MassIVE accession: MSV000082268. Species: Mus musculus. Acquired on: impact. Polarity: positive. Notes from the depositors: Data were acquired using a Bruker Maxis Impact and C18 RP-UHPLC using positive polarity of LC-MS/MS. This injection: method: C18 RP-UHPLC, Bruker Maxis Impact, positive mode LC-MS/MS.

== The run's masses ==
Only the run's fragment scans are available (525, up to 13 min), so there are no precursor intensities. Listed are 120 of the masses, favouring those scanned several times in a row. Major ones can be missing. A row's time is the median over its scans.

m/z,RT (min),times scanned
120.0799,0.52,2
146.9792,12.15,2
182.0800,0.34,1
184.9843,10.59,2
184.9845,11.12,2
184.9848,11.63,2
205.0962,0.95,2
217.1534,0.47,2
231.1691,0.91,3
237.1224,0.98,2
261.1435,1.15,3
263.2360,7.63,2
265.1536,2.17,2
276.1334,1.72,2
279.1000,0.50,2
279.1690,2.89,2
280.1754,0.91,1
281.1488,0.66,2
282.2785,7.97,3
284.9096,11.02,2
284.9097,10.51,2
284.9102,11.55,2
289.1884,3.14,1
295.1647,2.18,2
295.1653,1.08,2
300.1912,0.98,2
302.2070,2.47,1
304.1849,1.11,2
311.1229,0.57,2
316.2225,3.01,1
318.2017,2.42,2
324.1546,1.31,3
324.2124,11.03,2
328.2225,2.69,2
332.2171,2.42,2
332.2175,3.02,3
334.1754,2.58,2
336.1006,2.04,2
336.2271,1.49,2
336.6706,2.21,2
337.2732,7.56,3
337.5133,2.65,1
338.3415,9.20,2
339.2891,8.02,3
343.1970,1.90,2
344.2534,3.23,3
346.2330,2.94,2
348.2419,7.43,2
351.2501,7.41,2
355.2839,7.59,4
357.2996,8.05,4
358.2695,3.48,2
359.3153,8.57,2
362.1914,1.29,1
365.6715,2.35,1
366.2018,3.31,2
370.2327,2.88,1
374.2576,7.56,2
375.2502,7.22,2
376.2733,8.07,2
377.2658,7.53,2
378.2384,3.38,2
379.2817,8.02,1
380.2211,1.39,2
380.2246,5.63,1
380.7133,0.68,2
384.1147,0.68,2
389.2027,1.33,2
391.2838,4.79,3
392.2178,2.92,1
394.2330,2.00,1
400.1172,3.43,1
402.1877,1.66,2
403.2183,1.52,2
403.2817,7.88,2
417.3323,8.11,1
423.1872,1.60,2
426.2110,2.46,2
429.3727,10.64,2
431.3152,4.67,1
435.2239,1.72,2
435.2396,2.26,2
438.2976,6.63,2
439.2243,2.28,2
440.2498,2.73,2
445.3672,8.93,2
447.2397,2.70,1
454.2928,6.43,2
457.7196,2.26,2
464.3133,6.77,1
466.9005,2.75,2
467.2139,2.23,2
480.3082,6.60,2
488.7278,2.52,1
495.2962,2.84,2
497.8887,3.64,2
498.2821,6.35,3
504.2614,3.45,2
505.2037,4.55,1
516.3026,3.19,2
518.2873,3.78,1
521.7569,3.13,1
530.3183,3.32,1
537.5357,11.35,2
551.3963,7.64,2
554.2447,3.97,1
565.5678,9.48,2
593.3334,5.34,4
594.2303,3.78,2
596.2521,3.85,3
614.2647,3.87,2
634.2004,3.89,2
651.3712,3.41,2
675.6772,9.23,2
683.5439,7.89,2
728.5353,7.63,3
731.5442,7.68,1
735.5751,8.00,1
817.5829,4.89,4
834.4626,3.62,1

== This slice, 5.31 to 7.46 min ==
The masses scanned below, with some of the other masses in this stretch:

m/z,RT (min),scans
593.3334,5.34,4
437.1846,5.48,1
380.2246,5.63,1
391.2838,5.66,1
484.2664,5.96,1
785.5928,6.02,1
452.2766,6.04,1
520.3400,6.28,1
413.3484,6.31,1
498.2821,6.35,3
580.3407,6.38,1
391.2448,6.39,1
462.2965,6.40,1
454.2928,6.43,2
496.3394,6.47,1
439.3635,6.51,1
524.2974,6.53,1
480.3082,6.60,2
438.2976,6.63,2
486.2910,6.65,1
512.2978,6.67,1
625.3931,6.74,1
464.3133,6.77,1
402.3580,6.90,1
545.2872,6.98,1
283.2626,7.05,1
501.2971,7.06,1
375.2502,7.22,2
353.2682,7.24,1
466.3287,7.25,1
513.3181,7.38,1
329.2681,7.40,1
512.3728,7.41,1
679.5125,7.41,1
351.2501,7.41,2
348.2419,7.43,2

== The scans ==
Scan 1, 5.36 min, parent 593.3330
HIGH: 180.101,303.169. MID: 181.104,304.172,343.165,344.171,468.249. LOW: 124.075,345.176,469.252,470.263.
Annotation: [M+H]+ of C33H44N4O6; best candidate, uncertain: Urobilinogen, CCC1=C(C)C(Cc2[nH]c(Cc3[nH]c(CC4NC(=O)C(C)=C4CC)c(C)c3CCC(=O)O)c(CCC(=O)O)c2C)NC1=O. Confidence 0.65. Class: Tetrapyrroles and derivatives.
Annotated peaks:
  124.075: C7H10NO+
  180.101: C10H14NO2+
  303.169: C17H23N2O3+
Chance of each structure for C33H44N4O6 [M+H]+:
  65% Urobilinogen, CCC1=C(C)C(Cc2[nH]c(Cc3[nH]c(CC4NC(=O)C(C)=C4CC)c(C)c3CCC(=O)O)c(CCC(=O)O)c2C)NC1=O
  6% CCC1=C(C)C(Cc2[nH]c(Cc3[nH]c(CC4NC(=O)C(CC)=C4C)c(C)c3CCC(=O)O)c(CCC(=O)O)c2C)NC1=O
  29% none of these

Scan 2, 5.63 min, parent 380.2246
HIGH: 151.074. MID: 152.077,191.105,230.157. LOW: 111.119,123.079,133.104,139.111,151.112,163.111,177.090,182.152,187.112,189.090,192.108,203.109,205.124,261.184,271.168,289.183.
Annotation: Likely formula C21H33NO3S ([M+H]+, ion C21H34NO3S+). Confidence 0.91. Class: Benzopyrans.
Annotated peaks:
  123.079: C8H11O+
  139.111: C9H15O+
  151.074: C9H11O2+
  177.090: C11H13O2+
  191.105: C12H15O2+ (loss of C9H19NOS)
  203.109: C10H19O2S+ (loss of C11H15NO)
  230.157: C12H24NOS+ (loss of C9H10O2)
  261.184: C17H25O2+ (loss of C4H9NOS)
  271.168: C18H23O2+
Chance of each structure for C21H33NO3S [M+H]+:
  20% CSCCNC(=O)C(C)CCCC1(C)CCc2cc(O)c(C)c(C)c2O1 (in silico)
  80% none of these

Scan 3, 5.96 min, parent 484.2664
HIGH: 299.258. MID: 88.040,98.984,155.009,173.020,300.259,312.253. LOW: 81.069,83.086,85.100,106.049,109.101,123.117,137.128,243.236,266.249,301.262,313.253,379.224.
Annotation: A weak lead: LPS 15:0, C21H42NO9P, [M+H]+. Confidence 0.61.
Annotated peaks:
  88.040: C3H6NO2+
  98.984: H4O4P+
  155.009: C3H8O5P+
  173.020: C3H10O6P+
  299.258: C18H35O3+ (loss of C3H8NO6P)
  312.253: C18H34NO3+ (loss of C3H9O6P)
  379.224: C18H36O6P+ (loss of C3H7NO3)

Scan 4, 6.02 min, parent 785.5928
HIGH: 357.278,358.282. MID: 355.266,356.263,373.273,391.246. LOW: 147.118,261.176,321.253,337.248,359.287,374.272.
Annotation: The ion is C48H81O8+. This scan alone may not settle the call. Confidence 0.97.
Annotated peaks:
  357.278: C24H37O2+
  373.273: C24H37O3+
  391.246: C23H35O5+

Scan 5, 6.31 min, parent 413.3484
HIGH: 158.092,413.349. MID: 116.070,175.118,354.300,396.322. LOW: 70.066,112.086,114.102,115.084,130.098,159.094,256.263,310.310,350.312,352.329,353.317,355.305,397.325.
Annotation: C22H44N4O3, seen as [M+H]+. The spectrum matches C16:0 N-Acyl Arginine, CCCCCCCCCCCCCCCC(=O)NC(CCCN=C(N)N)C(=O)O (MSI level 2). Chain, branch and double-bond positions are not determined.
Annotated peaks:
  112.086: C5H10N3+
  114.102: C5H12N3+
  116.070: C5H10NO2+
  158.092: C6H12N3O2+
  175.118: C6H15N4O2+
  256.263: C16H34NO+ (loss of C6H11N3O2)
  310.310: C20H40NO+ (loss of C2H5N3O2)
  352.329: C21H42N3O+ (loss of CH3NO2)
  354.300: C21H40NO3+ (loss of CH5N3)
  396.322: C22H42N3O3+ (loss of NH3)
  413.349: C22H45N4O3+ (precursor)

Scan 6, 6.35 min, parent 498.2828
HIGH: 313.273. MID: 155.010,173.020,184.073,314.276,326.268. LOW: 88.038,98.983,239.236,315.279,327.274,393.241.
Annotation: Probably LPS 16:0, C22H44NO9P, as [M+H]+. Confidence 0.76.
Annotated peaks:
  88.038: C3H6NO2+
  98.983: H4O4P+
  155.010: C3H8O5P+
  173.020: C3H10O6P+
  184.073: C5H15NO4P+
  239.236: C16H31O+
  313.273: C19H37O3+ (loss of C3H8NO6P)
  326.268: C19H36NO3+ (loss of C3H9O6P)

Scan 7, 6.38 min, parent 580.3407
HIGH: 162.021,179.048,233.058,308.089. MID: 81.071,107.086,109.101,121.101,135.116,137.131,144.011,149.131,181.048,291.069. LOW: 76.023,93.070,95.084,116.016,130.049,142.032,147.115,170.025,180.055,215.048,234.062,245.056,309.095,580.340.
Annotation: Tentatively CC(C)=CCCC(C)=CCCC(C)=CCCC(C)=CCSCC(NC(=O)CCC(N)C(=O)O)C(=O)NCC(=O)O or a related isomer (C30H49N3O6S, [M+H]+). Confidence 0.64. Class: Carboxylic acids and derivatives.
Annotated peaks:
  93.070: C7H9+
  95.084: C7H11+
  107.086: C8H11+
  109.101: C8H13+
  116.016: C4H6NOS+
  121.101: C9H13+
  130.049: C5H8NO3+
  135.116: C10H15+
  137.131: C10H17+
  142.032: C6H8NOS+
  144.011: C5H6NO2S+
  149.131: C11H17+
  162.021: C5H8NO3S+
  170.025: C7H8NO2S+
  180.055: C11H6N3+
  181.048: C9H9O4+
  245.056: C9H13N2O4S+
  580.340: C30H50N3O6S+ (precursor)

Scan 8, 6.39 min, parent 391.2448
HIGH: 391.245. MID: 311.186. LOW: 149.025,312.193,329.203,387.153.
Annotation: Tentative composition C21H36NaO5+. This scan alone may not settle the call.

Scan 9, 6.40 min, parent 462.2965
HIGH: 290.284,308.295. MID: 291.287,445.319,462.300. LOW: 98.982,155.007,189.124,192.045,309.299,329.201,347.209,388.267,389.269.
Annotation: Probably LPE O-18:3, C23H44NO6P, as [M+H]+. Confidence 0.86.
Annotated peaks:
  290.284: C20H36N+ (loss of C3H9O6P)
  308.295: C20H38NO+ (loss of C3H7O5P)
  462.300: C23H45NO6P+ (precursor)

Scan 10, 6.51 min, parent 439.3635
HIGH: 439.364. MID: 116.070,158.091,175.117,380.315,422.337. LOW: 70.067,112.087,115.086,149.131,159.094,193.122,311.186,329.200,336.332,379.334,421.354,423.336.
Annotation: A weak lead: FA 18:1 amide of arginine, C24H46N4O3, [M+H]+. Confidence 0.50.
Annotated peaks:
  112.087: C5H10N3+
  115.086: C5H11N2O+
  116.070: C5H10NO2+
  149.131: C11H17+
  158.091: C6H12N3O2+
  175.117: C6H15N4O2+
  193.122: C12H17O2+
  380.315: C23H42NO3+ (loss of CH5N3)
  421.354: C24H45N4O2+ (loss of H2O)
  422.337: C24H44N3O3+ (loss of NH3)
  439.364: C24H47N4O3+ (precursor)

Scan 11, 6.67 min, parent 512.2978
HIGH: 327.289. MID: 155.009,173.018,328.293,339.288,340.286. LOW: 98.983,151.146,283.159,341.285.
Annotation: The ion is C23H47NO9P+. Confidence 1.00. Class: Glycerophospholipids.
Annotated peaks:
  98.983: H4O4P+
  155.009: C3H8O5P+
  327.289: C20H39O3+ (loss of C3H8NO6P)
  339.288: C21H39O3+ (loss of C2H8NO6P)

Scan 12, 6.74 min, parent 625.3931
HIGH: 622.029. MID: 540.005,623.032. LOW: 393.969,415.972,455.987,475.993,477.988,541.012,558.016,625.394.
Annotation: The ion is C32H58NaO10+. Another ion of the same compound would help confirm this. Much of the strong signal is not assigned to this ion.

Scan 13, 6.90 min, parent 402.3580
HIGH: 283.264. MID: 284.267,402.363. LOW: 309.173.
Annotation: Tentative composition C23H48NO4+. This scan alone may not settle the call.

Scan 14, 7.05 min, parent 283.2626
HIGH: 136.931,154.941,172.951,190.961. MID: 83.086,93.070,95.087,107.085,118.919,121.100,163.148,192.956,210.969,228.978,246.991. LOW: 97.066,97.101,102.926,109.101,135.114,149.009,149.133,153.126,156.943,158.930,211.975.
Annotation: Tentative composition C18H35O2+. This scan alone may not settle the call. Much of the strong signal is not assigned to this ion.

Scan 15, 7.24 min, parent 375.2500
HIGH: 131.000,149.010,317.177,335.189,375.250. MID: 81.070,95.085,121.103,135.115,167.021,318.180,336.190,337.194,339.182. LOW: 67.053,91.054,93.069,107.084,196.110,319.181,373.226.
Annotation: Small ions: 135.115 C10H15+, 107.084 C8H11+, 95.085 C7H11+, 93.069 C7H9+, 91.054 C7H7+, 67.053 C5H7+.

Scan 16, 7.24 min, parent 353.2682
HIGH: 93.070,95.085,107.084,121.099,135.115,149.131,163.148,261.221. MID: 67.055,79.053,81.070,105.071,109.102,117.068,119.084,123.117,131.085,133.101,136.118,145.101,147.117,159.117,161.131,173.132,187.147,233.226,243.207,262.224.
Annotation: A weak lead: MG 18:3, C21H36O4, [M+H]+. Confidence 0.57.
Annotated peaks:
  79.053: C6H7+
  81.070: C6H9+
  93.070: C7H9+
  95.085: C7H11+
  107.084: C8H11+
  117.068: C9H9+
  123.117: C9H15+
  131.085: C10H11+
  133.101: C10H13+
  135.115: C10H15+
  145.101: C11H13+
  149.131: C11H17+
  159.117: C12H15+
  161.131: C12H17+ (loss of C9H20O4)
  163.148: C12H19+ (loss of C9H18O4)
  173.132: C13H17+
  187.147: C14H19+
  233.226: C17H29+ (loss of C4H8O4)
  261.221: C18H29O+ (loss of C3H8O3)

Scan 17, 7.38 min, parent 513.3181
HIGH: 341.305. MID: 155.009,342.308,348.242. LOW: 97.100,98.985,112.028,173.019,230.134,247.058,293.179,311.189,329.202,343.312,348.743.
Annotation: Probably LPG 18:0, C24H49O9P, as [M+H]+. Confidence 0.72.
Annotated peaks:
  155.009: C3H8O5P+
  173.019: C3H10O6P+
  341.305: C21H41O3+ (loss of C3H9O6P)

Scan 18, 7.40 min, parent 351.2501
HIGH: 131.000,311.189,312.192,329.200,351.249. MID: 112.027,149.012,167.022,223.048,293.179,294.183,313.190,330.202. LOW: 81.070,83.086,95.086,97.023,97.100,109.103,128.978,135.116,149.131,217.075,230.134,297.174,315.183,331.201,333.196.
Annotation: The ion is C19H36NaO4+. Another ion of the same compound would help confirm this. Much of the strong signal is not assigned to this ion.

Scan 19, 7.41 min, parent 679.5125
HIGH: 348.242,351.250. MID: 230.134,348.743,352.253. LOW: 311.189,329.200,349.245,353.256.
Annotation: Lipid MG 16:1 (C19H36O4, [2M+Na]+); chains and positions are not fixed. Another ion of the same compound would help confirm this. Confidence 0.90.

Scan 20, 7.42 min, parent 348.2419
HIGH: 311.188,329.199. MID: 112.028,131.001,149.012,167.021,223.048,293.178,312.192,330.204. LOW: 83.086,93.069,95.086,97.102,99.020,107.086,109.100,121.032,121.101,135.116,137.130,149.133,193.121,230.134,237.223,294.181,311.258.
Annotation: Small ions: 135.116 C10H15+, 121.101 C9H13+.

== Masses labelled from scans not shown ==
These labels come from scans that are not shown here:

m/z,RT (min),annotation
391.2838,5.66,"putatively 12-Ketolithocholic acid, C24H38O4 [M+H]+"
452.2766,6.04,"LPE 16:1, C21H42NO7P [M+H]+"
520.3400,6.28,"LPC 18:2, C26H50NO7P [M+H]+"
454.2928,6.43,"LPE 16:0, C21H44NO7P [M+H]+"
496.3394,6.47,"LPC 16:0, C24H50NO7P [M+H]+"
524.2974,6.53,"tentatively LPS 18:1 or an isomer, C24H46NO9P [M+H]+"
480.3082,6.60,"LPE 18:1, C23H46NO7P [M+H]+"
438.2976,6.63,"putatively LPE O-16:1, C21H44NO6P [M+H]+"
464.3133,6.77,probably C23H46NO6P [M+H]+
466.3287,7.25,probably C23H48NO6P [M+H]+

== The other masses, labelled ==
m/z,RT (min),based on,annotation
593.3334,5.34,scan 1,"tentatively Urobilinogen, C33H44N4O6 [M+H]+"
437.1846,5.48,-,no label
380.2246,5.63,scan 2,probably C21H33NO3S [M+H]+
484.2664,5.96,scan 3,"tentatively LPS 15:0, C21H42NO9P [M+H]+"
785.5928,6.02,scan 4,probably C48H81O8+
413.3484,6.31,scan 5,"putatively C16:0 N-Acyl Arginine or an isomer, C22H44N4O3 [M+H]+"
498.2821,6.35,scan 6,"likely LPS 16:0, C22H44NO9P [M+H]+"
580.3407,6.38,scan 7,"tentatively CC(C)=CCCC(C)=CCCC(C)=CCCC(C)=CCSCC(NC(=O)CCC(N)C(=O)O)C(=O)NCC(=O)O or an isomer, C30H49N3O6S [M+H]+"
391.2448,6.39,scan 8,tentatively C21H36NaO5+
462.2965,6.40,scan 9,"likely LPE O-18:3, C23H44NO6P [M+H]+"
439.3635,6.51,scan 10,"tentatively FA 18:1 amide of arginine, C24H46N4O3 [M+H]+"
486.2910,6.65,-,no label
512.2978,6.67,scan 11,C23H47NO9P+
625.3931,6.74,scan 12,probably C32H58NaO10+ (the spectrum may be mixed)
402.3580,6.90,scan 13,tentatively C23H48NO4+
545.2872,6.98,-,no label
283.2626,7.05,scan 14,tentatively C18H35O2+ (the spectrum may be mixed)
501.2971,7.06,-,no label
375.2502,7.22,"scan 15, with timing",probably [M+Na]+ of the molecule that gives 353.2682 (tentatively MG 18:3)
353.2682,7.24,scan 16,"tentatively MG 18:3, C21H36O4 [M+H]+"
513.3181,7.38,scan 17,"likely LPG 18:0, C24H49O9P [M+H]+"
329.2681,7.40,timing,probably [M+H]+ of the molecule that gives 679.5125 (likely MG 16:1)
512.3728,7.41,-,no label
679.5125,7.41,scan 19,"likely MG 16:1, C19H36O4 [2M+Na]+"
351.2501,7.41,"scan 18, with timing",probably [M+Na]+ of the molecule that gives 679.5125 (likely MG 16:1)
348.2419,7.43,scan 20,no label

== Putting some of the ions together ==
- At 7.24 min, 2 masses probably come from one molecule, tentatively MG 18:3 (C21H36O4): 353.2682 [M+H]+ and 375.2502 [M+Na]+.
- At 7.41 min, 3 masses probably come from one molecule, likely MG 16:1 (C19H36O4): 679.5125 [2M+Na]+, 329.2681 [M+H]+ and 351.2501 [M+Na]+.